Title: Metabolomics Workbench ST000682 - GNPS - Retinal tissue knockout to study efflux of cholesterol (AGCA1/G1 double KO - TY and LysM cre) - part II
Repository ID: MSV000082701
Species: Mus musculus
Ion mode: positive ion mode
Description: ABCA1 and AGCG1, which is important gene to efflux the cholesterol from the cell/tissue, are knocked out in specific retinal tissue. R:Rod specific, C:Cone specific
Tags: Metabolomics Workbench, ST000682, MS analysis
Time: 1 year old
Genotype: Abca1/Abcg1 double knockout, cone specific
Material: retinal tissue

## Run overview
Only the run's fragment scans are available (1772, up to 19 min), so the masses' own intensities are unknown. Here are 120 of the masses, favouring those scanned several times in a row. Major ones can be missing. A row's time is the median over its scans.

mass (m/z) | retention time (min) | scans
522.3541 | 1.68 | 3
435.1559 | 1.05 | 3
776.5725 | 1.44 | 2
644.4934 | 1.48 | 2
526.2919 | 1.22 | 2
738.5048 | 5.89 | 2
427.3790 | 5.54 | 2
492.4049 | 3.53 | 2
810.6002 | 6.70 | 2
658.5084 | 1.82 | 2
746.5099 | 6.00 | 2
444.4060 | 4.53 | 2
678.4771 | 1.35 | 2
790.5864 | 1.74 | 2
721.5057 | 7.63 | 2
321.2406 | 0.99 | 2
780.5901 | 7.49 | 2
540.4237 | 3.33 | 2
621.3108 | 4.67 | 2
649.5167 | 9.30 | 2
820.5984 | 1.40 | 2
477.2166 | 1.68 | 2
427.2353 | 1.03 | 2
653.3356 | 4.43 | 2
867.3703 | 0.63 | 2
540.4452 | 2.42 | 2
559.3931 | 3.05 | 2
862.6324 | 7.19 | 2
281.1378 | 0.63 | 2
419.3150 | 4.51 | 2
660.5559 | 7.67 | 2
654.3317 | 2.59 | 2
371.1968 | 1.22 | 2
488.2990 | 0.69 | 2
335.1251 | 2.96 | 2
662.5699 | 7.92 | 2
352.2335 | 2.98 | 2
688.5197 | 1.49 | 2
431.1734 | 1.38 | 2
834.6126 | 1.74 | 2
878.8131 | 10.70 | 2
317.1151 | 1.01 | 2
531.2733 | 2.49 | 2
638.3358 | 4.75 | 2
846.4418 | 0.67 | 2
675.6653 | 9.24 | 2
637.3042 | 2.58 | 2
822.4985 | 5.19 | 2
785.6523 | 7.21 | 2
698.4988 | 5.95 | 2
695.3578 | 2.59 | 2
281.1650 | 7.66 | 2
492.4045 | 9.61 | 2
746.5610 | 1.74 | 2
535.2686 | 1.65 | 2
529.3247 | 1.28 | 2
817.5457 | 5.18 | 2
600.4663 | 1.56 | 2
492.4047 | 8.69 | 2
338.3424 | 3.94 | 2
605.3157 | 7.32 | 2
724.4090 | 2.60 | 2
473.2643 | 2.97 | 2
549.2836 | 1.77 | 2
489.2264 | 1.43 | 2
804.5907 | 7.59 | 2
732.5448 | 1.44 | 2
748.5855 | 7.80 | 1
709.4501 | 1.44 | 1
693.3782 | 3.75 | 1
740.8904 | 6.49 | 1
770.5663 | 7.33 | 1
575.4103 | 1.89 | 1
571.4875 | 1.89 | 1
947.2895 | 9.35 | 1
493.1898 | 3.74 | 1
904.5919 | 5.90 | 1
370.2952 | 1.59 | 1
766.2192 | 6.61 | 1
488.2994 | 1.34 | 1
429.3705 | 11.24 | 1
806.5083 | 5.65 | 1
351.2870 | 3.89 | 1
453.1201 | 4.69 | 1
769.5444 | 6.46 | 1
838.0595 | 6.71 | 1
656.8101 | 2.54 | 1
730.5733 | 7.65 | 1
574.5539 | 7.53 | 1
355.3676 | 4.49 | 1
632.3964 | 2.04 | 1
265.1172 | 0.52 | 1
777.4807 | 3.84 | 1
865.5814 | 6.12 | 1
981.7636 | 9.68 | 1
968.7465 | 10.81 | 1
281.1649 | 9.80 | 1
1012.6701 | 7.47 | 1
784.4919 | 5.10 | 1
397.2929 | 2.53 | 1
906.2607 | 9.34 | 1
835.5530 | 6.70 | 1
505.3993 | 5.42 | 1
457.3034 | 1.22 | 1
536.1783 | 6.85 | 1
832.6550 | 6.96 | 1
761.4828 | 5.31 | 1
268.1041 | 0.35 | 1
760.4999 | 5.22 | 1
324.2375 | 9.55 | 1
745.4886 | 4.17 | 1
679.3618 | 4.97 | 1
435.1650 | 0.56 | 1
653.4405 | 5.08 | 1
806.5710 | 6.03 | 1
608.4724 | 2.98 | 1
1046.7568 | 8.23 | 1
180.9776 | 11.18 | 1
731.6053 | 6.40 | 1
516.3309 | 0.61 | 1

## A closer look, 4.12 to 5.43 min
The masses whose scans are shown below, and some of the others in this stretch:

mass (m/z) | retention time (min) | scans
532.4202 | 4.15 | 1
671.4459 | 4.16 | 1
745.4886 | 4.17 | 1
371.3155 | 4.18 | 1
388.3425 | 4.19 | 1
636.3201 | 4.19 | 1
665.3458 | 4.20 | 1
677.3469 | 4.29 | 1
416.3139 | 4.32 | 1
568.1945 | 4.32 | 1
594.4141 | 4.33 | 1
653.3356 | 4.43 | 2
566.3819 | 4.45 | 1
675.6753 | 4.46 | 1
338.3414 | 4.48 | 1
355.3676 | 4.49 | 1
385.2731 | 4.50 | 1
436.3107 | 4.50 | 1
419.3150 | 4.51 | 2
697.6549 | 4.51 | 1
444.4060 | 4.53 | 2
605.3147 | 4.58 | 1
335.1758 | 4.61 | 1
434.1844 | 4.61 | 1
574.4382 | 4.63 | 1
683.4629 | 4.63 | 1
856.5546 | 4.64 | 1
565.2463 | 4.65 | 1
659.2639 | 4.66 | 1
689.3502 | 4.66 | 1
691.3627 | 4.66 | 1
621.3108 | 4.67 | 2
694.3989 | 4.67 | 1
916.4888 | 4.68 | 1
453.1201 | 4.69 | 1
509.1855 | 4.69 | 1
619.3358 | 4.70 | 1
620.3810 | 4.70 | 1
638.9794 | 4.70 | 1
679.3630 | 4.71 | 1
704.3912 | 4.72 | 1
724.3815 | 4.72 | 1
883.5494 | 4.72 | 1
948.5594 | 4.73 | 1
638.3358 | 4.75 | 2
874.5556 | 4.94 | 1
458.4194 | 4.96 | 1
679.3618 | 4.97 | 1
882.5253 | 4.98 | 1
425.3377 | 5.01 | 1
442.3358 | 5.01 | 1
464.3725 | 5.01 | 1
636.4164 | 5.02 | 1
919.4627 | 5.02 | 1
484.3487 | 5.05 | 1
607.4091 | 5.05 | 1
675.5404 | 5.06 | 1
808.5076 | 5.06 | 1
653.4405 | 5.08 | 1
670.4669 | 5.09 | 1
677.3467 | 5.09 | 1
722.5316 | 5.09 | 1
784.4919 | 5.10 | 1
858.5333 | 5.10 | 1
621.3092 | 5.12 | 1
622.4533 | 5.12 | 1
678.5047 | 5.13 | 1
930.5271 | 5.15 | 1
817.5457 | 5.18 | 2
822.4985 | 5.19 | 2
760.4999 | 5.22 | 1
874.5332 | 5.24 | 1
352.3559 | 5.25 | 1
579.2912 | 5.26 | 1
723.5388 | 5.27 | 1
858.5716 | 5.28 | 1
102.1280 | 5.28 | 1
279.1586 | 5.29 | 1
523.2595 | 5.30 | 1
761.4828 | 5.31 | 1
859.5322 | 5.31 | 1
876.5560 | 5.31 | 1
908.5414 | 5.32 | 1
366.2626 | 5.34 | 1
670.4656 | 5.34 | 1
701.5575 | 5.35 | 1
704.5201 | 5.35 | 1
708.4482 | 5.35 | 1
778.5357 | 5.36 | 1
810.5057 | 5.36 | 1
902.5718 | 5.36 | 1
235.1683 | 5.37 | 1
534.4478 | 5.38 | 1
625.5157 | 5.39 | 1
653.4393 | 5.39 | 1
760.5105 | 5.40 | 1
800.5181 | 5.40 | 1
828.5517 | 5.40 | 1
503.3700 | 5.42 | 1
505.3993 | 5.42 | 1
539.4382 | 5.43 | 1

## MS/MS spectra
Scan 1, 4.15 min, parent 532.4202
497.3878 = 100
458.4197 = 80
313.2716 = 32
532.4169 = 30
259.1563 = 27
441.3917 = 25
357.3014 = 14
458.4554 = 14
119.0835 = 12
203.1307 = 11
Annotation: Precursor loses C2H2O3 to 458.4197.

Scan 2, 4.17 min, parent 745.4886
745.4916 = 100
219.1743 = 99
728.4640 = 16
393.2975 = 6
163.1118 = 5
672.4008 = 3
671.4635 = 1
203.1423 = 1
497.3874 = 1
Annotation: [M+NH4]+ of C44H61N3O6; best candidate, uncertain: CC(C)(C)c1cc(Cn2c(=O)n(Cc3cc(C(C)(C)C)c(O)c(C(C)(C)C)c3)c(=O)n(Cc3cc(C(C)(C)C)c(O)c(C(C)(C)C)c3)c2=O)ccc1O. Class: Benzene and substituted derivatives.
Candidates for C44H61N3O6 [M+NH4]+, with the chance of each: CC(C)(C)c1cc(Cn2c(=O)n(Cc3cc(C(C)(C)C)c(O)c(C(C)(C)C)c3)c(=O)n(Cc3cc(C(C)(C)C)c(O)c(C(C)(C)C)c3)c2=O)ccc1O (0.67); not listed (0.33)
Peaks: 745.4916 = precursor; 728.4640 = C44H62N3O6+ (loss of NH3); 393.2975 = C19H41N2O6+; 219.1743 = C15H23O+; 163.1118 = C11H15O+

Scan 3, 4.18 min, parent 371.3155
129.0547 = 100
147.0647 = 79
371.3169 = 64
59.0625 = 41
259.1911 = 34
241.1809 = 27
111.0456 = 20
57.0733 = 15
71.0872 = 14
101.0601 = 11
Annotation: Di(2-ethylhexyl) adipate, C22H42O4, [M+H]+, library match (level 2). SMILES CCCCC(CC)COC(=O)CCCCC(=O)OCC(CC)CCCC. Compound class: Lipids and lipid-like molecules / Fatty Acyls.
Peaks: 371.3169 = precursor; 259.1911 = C14H27O4+ (piece *OC(=O)CCCCC(=O)OCC(CC)CCCC); 241.1809 = C14H25O3+ (piece *C(=O)CCCCC(=O)OCC(CC)CCCC); 147.0647 = C6H11O4+; 129.0547 = C6H9O3+; 101.0601 = C5H9O2+

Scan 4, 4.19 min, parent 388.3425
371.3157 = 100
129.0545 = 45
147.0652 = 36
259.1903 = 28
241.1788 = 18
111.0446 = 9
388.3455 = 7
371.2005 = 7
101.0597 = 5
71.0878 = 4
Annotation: Appears at about the same time as scan 3, and the two masses fit one molecule, C22H42O4, as [M+H]+ there and [M+NH4]+ here. So this ion is probably C22H46NO4+.
Peaks: 388.3455 = precursor; 371.3157 = C22H43O4+ (loss of NH3); 259.1903 = C14H27O4+; 147.0652 = C6H11O4+; 129.0545 = C6H9O3+; 111.0446 = C6H7O2+; 101.0597 = C5H9O2+

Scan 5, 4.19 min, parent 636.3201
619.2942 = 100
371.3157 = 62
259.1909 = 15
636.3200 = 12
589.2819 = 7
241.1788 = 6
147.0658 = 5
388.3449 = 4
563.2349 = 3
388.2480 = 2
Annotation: Precursor loses NH3 to 619.2942.

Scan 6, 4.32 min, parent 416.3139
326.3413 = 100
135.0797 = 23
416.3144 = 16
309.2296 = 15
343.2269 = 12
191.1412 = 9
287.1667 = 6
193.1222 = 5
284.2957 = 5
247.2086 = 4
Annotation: Ion formula probably C26H42NO3+. Much of the strong signal is not assigned to this ion.

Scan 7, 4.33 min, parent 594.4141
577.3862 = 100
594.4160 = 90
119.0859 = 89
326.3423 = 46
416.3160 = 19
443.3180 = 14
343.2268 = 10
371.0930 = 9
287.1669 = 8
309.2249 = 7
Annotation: Tentative formulas, best first: C37H56NO5+ 0.74; C32H56N3O7+ 0.11. If right, neutral C37H52O5, [M+NH4]+. Under C37H56NO5+: peaks explained: 577.3862 C37H53O5+, 416.3160 C26H42NO3+, 343.2268 C22H31O3+, 326.3423 C21H44NO+, 119.0859 C9H11+. Precursor loses NH3 to 577.3862.

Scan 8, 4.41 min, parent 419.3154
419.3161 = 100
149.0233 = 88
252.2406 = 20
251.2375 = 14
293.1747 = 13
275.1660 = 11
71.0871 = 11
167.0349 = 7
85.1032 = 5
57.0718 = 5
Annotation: Likely formula C26H42O4 ([M+H]+, ion C26H43O4+). Class: Benzene and substituted derivatives.
Candidates for C26H42O4 [M+H]+, with the chance of each: Diisononyl phthalate, CC(C)CCCCCCOC(=O)c1ccccc1C(=O)OCCCCCCC(C)C (0.10); bis(4,6-dimethylheptan-2-yl) benzene-1,2-dicarboxylate, CC(C)CC(C)CC(C)OC(=O)c1ccccc1C(=O)OC(C)CC(C)CC(C)C (0.08); bis(4,5,5-trimethylhexyl) benzene-1,2-dicarboxylate, CC(CCCOC(=O)c1ccccc1C(=O)OCCCC(C)C(C)(C)C)C(C)(C)C (0.07); CCCC(C)CC(C)COC(=O)c1ccccc1C(=O)OCCCC(C)CC(C)C (0.06); bis(4,5-dimethylheptyl) benzene-1,2-dicarboxylate, CCC(C)C(C)CCCOC(=O)c1ccccc1C(=O)OCCCC(C)C(C)CC (0.05); not listed (0.64)
Peaks: 419.3161 = precursor; 293.1747 = C17H25O4+; 275.1660 = C17H23O3+; 251.2375 = C17H31O+; 167.0349 = C8H7O4+; 149.0233 = C8H5O3+

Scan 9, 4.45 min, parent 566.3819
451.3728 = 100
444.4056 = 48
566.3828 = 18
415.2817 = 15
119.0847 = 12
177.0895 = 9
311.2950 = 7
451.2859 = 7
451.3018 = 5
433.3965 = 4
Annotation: Ion formula probably C28H57NO8P+.

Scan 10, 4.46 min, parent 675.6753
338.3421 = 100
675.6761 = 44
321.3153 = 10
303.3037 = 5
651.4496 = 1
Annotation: Composition C44H87N2O2+; not identified further. Class: Fatty Acyls.
Peaks: 675.6761 = precursor; 338.3421 = C22H44NO+; 321.3153 = C22H41O+; 303.3037 = C22H39+

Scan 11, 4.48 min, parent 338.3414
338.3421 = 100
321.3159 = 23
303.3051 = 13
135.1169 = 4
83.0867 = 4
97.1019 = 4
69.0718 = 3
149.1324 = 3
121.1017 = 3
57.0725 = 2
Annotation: Composition C22H44NO+; not identified further. Class: Fatty Acyls.
Peaks: 338.3421 = precursor; 321.3159 = C22H41O+ (loss of NH3); 303.3051 = C22H39+ (loss of H2O + NH3); 149.1324 = C11H17+; 135.1169 = C10H15+; 121.1017 = C9H13+; 97.1019 = C7H13+

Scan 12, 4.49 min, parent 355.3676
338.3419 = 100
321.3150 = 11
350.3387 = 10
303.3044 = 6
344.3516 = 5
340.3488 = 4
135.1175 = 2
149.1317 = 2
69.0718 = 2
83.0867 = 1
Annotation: A weak lead: FA 22:1 amide, C22H43NO, [M+NH4]+. This ion alone may not settle the call.
Peaks: 338.3419 = C22H44NO+ (loss of NH3)

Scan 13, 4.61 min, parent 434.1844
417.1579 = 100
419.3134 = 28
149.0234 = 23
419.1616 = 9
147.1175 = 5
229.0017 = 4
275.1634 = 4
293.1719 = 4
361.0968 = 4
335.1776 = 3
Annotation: Tentative formulas, best first: C21H29N3O5P+ 0.66; C22H29ClN3O4+ 0.18. Under C21H29N3O5P+: fragment formulas: 417.1579 C21H26N2O5P+, 229.0017 C7H6N2O5P+, 147.1175 C11H15+. Precursor loses NH3 to 417.1579.

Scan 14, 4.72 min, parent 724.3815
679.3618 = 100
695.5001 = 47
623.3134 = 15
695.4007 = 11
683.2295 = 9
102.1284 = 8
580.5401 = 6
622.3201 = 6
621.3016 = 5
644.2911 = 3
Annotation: Precursor loses CH3NO to 679.3618. Low-mass fragments fit 102.1284 C6H16N+.

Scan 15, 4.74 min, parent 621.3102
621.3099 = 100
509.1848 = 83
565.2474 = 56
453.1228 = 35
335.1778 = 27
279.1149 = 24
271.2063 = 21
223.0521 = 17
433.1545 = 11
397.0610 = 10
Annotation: Likely formula C33H50O7P2 ([M+H]+, ion C33H51O7P2+). Class: Benzene and substituted derivatives.
Peaks: 621.3099 = precursor; 565.2474 = C29H43O7P2+ (loss of C4H8); 509.1848 = C25H35O7P2+; 453.1228 = C21H27O7P2+; 433.1545 = C19H31O7P2+; 397.0610 = C17H19O7P2+; 335.1778 = C19H28O3P+; 279.1149 = C15H20O3P+; 271.2063 = C19H27O+; 223.0521 = C11H12O3P+

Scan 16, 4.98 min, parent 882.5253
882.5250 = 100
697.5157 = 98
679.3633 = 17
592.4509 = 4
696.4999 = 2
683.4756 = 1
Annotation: phosphatidylserine; PS 44:11; C50H76NO10P; [M+H]+.
Peaks: 882.5250 = precursor; 679.3633 = C36H56O10P+

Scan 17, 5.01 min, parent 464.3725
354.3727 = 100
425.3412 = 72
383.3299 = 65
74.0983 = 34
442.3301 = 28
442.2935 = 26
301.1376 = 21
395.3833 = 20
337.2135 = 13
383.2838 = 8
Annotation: Ion formula probably C28H50NO4+. Much of the strong signal is not assigned to this ion.

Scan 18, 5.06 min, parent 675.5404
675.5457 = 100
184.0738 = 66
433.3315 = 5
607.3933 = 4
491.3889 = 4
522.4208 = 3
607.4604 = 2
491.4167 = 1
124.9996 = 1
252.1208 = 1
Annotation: sphingomyelin; SM 32:1;O2; C37H75N2O6P; [M+H]+.
Peaks: 675.5457 = precursor; 491.3889 = C27H56O5P+; 184.0738 = C5H15NO4P+

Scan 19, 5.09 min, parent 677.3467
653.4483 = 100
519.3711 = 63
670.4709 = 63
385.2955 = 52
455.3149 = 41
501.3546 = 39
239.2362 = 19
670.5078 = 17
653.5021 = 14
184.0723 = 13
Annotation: Not annotated.

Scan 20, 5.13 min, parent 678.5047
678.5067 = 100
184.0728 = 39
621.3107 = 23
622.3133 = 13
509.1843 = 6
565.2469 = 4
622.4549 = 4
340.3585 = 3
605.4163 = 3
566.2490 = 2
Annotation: PC 28:0, C36H72NO8P, [M+H]+; phosphatidylcholine by its class-specific fragments.
Peaks: 678.5067 = precursor; 605.4163 = C32H62O8P+ (loss of C4H11N); 340.3585 = C22H46NO+; 184.0728 = C5H15NO4P+

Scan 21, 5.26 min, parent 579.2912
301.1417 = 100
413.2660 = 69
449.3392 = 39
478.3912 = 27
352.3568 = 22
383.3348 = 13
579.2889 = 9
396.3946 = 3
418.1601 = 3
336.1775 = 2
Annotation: Likely formula C16H22O4 ([2M+Na]+, ion C32H44NaO8+). Class: Benzene and substituted derivatives. This ion alone may not settle the call.
Peaks: 579.2889 = precursor; 413.2660 = C24H38NaO4+; 301.1417 = C16H22NaO4+

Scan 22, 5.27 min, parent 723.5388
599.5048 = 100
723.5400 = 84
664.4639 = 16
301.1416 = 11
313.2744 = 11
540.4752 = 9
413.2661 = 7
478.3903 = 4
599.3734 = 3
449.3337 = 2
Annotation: Probably SM 34:2;O2, C39H77N2O6P, as [M+Na]+.

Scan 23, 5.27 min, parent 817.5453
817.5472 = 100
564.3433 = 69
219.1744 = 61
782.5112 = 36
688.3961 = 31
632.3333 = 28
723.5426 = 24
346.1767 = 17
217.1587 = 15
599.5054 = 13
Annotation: Likely formula C48H69N3O7 ([M+NH4]+, ion C48H73N4O7+). Class: Benzene and substituted derivatives.
Candidates for C48H69N3O7 [M+NH4]+, with the chance of each: CC(C)(C)c1cc(Cn2c(=O)n(Cc3cc(C(C)(C)C)c(O)c(C(C)(C)C)c3)c(=O)n(C(O)c3cc(C(C)(C)C)c(O)c(C(C)(C)C)c3)c2=O)cc(C(C)(C)C)c1O (in silico) (0.12); CC(C)(C)c1cc(Cn2c(=O)n(Cc3cc(C(C)(C)C)c(O)c(C(C)(C)C)c3)c(=O)n(Cc3cc(C(C)(C)C)c(O)c(C(C)(C)CO)c3)c2=O)cc(C(C)(C)C)c1O (in silico) (0.04); not listed (0.84)
Peaks: 817.5472 = precursor; 782.5112 = C48H68N3O6+ (loss of H2O + NH3); 688.3961 = C40H54N3O7+; 632.3333 = C36H46N3O7+; 564.3433 = C33H46N3O5+; 346.1767 = C18H24N3O4+; 219.1744 = C15H23O+; 217.1587 = C15H21O+

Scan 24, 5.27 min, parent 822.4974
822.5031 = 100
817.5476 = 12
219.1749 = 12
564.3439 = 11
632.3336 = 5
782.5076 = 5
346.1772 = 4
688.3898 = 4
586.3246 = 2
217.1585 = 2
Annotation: Comes out with scan 23, and the two masses fit one molecule, C48H69N3O7, as [M+NH4]+ there and [M+Na]+ here. The ion is then C48H69N3NaO7+.
Candidates for C48H69N3O7 [M+Na]+, with the chance of each: CC(C)(C)c1cc(Cn2c(=O)n(Cc3cc(C(C)(C)C)c(O)c(C(C)(C)C)c3)c(=O)n(C(O)c3cc(C(C)(C)C)c(O)c(C(C)(C)C)c3)c2=O)cc(C(C)(C)C)c1O (in silico) (0.05); CC(C)(C)c1cc(Cn2c(=O)n(Cc3cc(C(C)(C)C)c(O)c(C(C)(C)C)c3)c(=O)n(Cc3cc(C(C)(C)C)c(O)c(C(C)(C)CO)c3)c2=O)cc(C(C)(C)C)c1O (in silico) (0.05); CC(C)(C)c1cc(Cn2c(=O)n(Cc3cc(C(C)(C)C)c(O)c(C(C)(C)C)c3)c(=O)n(Cc3cc(C(C)(C)C)c(O)c(C(C)(C)C)c3O)c2=O)cc(C(C)(C)C)c1O (in silico) (0.03); not listed (0.87)
Peaks: 822.5031 = precursor; 219.1749 = C15H23O+; 217.1585 = C15H21O+

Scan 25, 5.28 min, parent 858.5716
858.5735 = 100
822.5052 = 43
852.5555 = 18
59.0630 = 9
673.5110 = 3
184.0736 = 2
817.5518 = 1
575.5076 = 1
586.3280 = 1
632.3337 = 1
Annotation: Ion formula probably C50H76N5O7+. This ion alone may not settle the call.

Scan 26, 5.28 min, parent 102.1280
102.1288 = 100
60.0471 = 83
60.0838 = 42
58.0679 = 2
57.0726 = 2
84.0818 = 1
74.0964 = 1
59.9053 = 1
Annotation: Ion formula probably C6H16N+.

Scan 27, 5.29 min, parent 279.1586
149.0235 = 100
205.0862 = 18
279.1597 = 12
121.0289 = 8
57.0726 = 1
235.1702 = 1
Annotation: [M+H]+ of C16H22O4; a weak lead is Dibutyl phthalate, CCCCOC(=O)c1ccccc1C(=O)OCCCC or something close to it. Class: Benzene and substituted derivatives.
Candidates for C16H22O4 [M+H]+, with the chance of each: Dibutyl phthalate, CCCCOC(=O)c1ccccc1C(=O)OCCCC (0.41); Octyl hydrogen phthalate, CCCCCCCCOC(=O)c1ccccc1C(=O)O (0.09); Butyl isobutyl phthalate, CCCCOC(=O)c1ccccc1C(=O)OCC(C)C (0.09); Diisobutyl phthalate, CC(C)COC(=O)c1ccccc1C(=O)OCC(C)C (0.06); not listed (0.35)
Peaks: 279.1597 = precursor; 205.0862 = C12H13O3+ (loss of C4H10O); 149.0235 = C8H5O3+; 121.0289 = C7H5O2+

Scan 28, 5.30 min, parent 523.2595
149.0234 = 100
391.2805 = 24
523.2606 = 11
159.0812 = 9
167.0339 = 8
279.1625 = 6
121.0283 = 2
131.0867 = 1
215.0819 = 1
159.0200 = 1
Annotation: Ion formula probably C31H40O5P+.

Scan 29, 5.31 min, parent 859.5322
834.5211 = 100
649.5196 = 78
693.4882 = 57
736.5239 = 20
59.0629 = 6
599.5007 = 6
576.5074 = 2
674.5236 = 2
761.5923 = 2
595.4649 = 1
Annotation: Ion formula probably C45H80O13P+.
Peaks: 693.4882 = C40H70O7P+; 599.5007 = C39H67O4+

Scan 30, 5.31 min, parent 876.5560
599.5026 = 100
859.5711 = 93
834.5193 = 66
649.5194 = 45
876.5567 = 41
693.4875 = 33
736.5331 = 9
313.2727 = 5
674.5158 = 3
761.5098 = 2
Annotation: phosphatidylinositol; PI 36:4; C45H79O13P; [M+NH4]+.
Peaks: 876.5567 = precursor; 693.4875 = C40H70O7P+; 599.5026 = C39H67O4+; 313.2727 = C19H37O3+

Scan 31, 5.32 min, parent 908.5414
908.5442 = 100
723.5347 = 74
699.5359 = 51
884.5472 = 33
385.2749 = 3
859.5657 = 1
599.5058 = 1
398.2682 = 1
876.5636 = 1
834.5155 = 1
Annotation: [M+H]+ of PS 46:12, C52H78NO10P (rule-based lipid annotation).

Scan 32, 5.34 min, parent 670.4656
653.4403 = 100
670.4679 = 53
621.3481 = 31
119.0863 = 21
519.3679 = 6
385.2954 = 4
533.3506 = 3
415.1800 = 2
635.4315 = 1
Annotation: Likely formula C40H60O7 ([M+NH4]+, ion C40H64NO7+). A better scan would help confirm this.
Candidates for C40H60O7 [M+NH4]+, with the chance of each: CCCCCCCCCCCCCCCCCC(=O)OCC(O)C1OC(c2ccc(C)cc2)OC2COC(c3ccc(C)cc3)OC21 (0.27); not listed (0.73)
Peaks: 670.4679 = precursor; 653.4403 = C40H61O7+ (loss of NH3); 519.3679 = C31H51O6+; 119.0863 = C9H11+

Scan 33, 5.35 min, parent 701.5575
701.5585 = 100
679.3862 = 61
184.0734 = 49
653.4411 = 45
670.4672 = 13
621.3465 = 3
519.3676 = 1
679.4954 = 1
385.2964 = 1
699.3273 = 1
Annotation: Comes out with scan 22, and the two masses fit one molecule, C39H77N2O6P, as [M+Na]+ there and [M+H]+ here. SM 34:2;O2, C39H77N2O6P, [M+H]+; sphingomyelin by its class-specific fragments.
Peaks: 701.5585 = precursor; 184.0734 = C5H15NO4P+

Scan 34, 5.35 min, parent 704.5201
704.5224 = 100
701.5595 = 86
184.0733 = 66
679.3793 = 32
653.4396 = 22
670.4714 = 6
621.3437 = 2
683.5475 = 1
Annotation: [M+H]+ of PC 30:1, C38H74NO8P (rule-based lipid annotation).
Peaks: 704.5224 = precursor; 184.0733 = C5H15NO4P+

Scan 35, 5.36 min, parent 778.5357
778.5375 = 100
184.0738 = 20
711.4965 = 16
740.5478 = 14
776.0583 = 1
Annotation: Likely formula C44H76NO8P ([M+H]+, ion C44H77NO8P+). Class: Glycerophospholipids.
Peaks: 778.5375 = precursor; 711.4965 = C40H72O8P+ (loss of C4H5N); 184.0738 = C5H15NO4P+

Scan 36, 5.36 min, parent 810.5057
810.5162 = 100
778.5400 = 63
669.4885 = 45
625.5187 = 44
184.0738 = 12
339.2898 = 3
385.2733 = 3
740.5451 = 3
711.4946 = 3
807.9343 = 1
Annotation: Ion formula probably C47H73NO8P+. Class: Glycerophospholipids.
Peaks: 810.5162 = precursor; 669.4885 = C45H65O4+; 625.5187 = C41H69O4+; 339.2898 = C21H39O3+; 184.0738 = C5H15NO4P+

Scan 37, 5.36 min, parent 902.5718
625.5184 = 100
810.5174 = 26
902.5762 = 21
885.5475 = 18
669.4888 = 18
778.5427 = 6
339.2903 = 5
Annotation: Ion formula probably C47H85NO13P+. Class: Glycerophospholipids.
Peaks: 902.5762 = precursor; 885.5475 = C47H82O13P+ (loss of NH3); 810.5174 = C40H77NO13P+ (loss of C7H8); 669.4888 = C38H70O7P+; 339.2903 = C21H39O3+

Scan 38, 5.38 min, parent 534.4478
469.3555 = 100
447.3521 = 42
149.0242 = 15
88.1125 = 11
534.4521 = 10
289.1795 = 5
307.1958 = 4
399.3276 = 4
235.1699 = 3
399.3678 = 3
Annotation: Ion formula probably C33H60NO4+. A better scan would help confirm this. Much of the strong signal is not assigned to this ion.

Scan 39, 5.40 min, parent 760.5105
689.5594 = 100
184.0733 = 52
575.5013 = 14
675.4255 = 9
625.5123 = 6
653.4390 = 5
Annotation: Ion formula probably C40H75NO10P+. Much of the strong signal is not assigned to this ion.

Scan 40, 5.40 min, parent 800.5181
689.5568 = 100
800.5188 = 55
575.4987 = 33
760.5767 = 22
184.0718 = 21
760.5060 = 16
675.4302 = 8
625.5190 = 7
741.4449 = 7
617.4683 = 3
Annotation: Comes out with scan 35, and together they fit one molecule, C44H76NO8P, as [M+H]+ there and [M+Na]+ here. The ion is then C44H76NNaO8P+.

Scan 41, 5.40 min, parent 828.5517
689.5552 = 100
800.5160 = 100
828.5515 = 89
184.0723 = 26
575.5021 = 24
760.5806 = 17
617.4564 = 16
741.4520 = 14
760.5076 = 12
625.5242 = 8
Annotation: A weak lead: PC 40:9, C48H78NO8P, [M+H]+.
Peaks: 828.5515 = precursor; 760.5076 = C47H71NO5P+; 741.4520 = C43H66O8P+ (loss of C5H13N); 689.5552 = C42H76NO4P+•; 575.5021 = C37H67O4+

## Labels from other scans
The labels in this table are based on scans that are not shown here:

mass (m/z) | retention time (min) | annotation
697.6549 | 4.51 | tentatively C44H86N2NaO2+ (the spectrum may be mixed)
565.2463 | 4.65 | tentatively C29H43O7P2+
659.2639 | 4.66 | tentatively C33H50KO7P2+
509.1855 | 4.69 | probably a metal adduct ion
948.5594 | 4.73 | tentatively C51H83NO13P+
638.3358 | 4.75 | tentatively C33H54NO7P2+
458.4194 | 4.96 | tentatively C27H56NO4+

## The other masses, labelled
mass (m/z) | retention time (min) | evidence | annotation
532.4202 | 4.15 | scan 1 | unlabelled
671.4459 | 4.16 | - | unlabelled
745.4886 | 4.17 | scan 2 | tentatively CC(C)(C)c1cc(Cn2c(=O)n(Cc3cc(C(C)(C)C)c(O)c(C(C)(C)C)c3)c(=O)n(Cc3cc(C(C)(C)C)c(O)c(C(C)(C)C)c3)c2=O)ccc1O, C44H61N3O6 [M+NH4]+, usually a lab contaminant
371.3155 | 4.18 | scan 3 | putatively Di(2-ethylhexyl) adipate, C22H42O4 [M+H]+, usually a lab contaminant
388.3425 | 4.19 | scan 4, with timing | probably [M+NH4]+ of the molecule that gives 371.3155 (putatively Di(2-ethylhexyl) adipate), usually a lab contaminant
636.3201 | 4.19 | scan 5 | unlabelled
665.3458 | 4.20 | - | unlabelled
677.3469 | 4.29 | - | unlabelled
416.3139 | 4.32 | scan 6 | tentatively C26H42NO3+ (the spectrum may be mixed)
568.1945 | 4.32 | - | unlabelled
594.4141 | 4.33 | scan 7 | unlabelled
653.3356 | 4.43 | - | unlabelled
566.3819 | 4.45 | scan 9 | tentatively C28H57NO8P+
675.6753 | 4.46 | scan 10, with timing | probably [2M+H]+ of the molecule that gives 355.3676 (tentatively FA 22:1 amide), usually a lab contaminant
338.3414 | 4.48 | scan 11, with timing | probably [M+H]+ of the molecule that gives 355.3676 (tentatively FA 22:1 amide), usually a lab contaminant
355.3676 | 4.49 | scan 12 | tentatively FA 22:1 amide, C22H43NO [M+NH4]+, usually a lab contaminant
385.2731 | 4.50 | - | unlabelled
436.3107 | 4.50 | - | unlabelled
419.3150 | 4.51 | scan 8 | probably C26H42O4 [M+H]+
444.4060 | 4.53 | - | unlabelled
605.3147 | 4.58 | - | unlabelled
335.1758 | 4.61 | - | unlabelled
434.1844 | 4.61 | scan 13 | unlabelled
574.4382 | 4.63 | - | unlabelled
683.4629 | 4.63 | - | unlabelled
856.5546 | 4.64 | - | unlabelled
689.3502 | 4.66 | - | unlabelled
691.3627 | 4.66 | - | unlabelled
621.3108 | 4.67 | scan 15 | probably C33H50O7P2 [M+H]+
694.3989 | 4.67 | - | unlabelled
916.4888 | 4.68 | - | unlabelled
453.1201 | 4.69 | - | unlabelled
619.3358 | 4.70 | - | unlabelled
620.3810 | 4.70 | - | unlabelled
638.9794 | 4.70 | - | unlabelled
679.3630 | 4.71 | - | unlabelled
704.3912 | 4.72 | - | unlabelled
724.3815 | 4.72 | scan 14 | unlabelled
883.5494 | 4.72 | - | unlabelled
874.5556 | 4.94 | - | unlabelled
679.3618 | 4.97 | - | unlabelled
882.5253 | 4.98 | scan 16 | PS 44:11, C50H76NO10P [M+H]+
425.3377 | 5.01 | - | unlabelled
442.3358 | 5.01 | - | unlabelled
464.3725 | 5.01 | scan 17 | tentatively C28H50NO4+ (the spectrum may be mixed)
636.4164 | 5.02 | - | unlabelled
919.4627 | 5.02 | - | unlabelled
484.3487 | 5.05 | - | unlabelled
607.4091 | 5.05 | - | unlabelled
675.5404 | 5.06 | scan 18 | SM 32:1;O2, C37H75N2O6P [M+H]+
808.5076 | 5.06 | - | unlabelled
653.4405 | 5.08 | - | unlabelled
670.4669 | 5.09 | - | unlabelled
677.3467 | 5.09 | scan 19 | unlabelled
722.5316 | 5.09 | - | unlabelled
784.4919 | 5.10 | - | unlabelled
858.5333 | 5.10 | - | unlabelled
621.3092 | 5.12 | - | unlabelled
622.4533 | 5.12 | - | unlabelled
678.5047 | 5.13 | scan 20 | PC 28:0, C36H72NO8P [M+H]+
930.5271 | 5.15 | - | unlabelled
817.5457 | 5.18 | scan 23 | probably C48H69N3O7 [M+NH4]+
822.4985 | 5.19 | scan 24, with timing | probably [M+Na]+ of the molecule that gives 817.5457 (C48H69N3O7)
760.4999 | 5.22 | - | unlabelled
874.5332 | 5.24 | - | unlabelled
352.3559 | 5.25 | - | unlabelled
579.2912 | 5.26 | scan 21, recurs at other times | probably C16H22O4 [2M+Na]+ (perhaps background, or a peak's tail)
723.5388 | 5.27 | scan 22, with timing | probably [M+Na]+ of the molecule that gives 701.5575 (SM 34:2;O2)
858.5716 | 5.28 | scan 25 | tentatively C50H76N5O7+
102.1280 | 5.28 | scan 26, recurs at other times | tentatively C6H16N+ (perhaps background, or a peak's tail)
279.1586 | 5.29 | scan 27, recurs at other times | tentatively Dibutyl phthalate or an isomer, C16H22O4 [M+H]+, usually a lab contaminant (perhaps background, or a peak's tail)
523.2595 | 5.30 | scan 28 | tentatively C31H40O5P+
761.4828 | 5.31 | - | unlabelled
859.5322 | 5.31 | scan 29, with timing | probably [M+H]+ of the molecule that gives 876.5560 (PI 36:4)
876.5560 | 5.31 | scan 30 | PI 36:4, C45H79O13P [M+NH4]+
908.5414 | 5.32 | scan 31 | PS 46:12, C52H78NO10P [M+H]+
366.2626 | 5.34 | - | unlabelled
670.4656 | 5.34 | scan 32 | probably C40H60O7 [M+NH4]+
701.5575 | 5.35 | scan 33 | SM 34:2;O2, C39H77N2O6P [M+H]+
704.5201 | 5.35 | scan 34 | PC 30:1, C38H74NO8P [M+H]+
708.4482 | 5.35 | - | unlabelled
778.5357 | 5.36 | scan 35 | probably C44H76NO8P [M+H]+
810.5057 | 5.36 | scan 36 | tentatively C47H73NO8P+
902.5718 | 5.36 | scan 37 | tentatively C47H85NO13P+
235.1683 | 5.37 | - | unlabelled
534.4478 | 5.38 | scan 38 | tentatively C33H60NO4+ (the spectrum may be mixed)
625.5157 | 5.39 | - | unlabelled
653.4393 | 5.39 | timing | probably [M+H]+ of the molecule that gives 670.4656 (C40H60O7)
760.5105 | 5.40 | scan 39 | tentatively C40H75NO10P+ (the spectrum may be mixed)
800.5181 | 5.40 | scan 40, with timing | probably [M+Na]+ of the molecule that gives 778.5357 (C44H76NO8P)
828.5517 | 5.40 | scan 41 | tentatively PC 40:9, C48H78NO8P [M+H]+
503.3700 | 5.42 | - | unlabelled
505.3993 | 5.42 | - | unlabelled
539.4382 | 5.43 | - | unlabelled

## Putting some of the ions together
- At 4.18 min, 2 masses probably come from one molecule, putatively Di(2-ethylhexyl) adipate (C22H42O4), usually a lab contaminant: 371.3155 [M+H]+ and 388.3425 [M+NH4]+.
- At 4.49 min, 3 masses probably come from one molecule, tentatively FA 22:1 amide (C22H43NO), usually a lab contaminant: 355.3676 [M+NH4]+, 338.3414 [M+H]+ and 675.6753 [2M+H]+.
- At 5.18 min, 2 masses probably come from one molecule, C48H69N3O7: 817.5457 [M+NH4]+ and 822.4985 [M+Na]+.
- At 5.31 min, 2 masses probably come from one molecule, PI 36:4 (C45H79O13P): 876.5560 [M+NH4]+ and 859.5322 [M+H]+.
- At 5.34 min, 2 masses probably come from one molecule, C40H60O7: 670.4656 [M+NH4]+ and 653.4393 [M+H]+.
- At 5.35 min, 2 masses probably come from one molecule, SM 34:2;O2 (C39H77N2O6P): 701.5575 [M+H]+ and 723.5388 [M+Na]+.
- At 5.36 min, 2 masses probably come from one molecule, C44H76NO8P: 778.5357 [M+H]+ and 800.5181 [M+Na]+.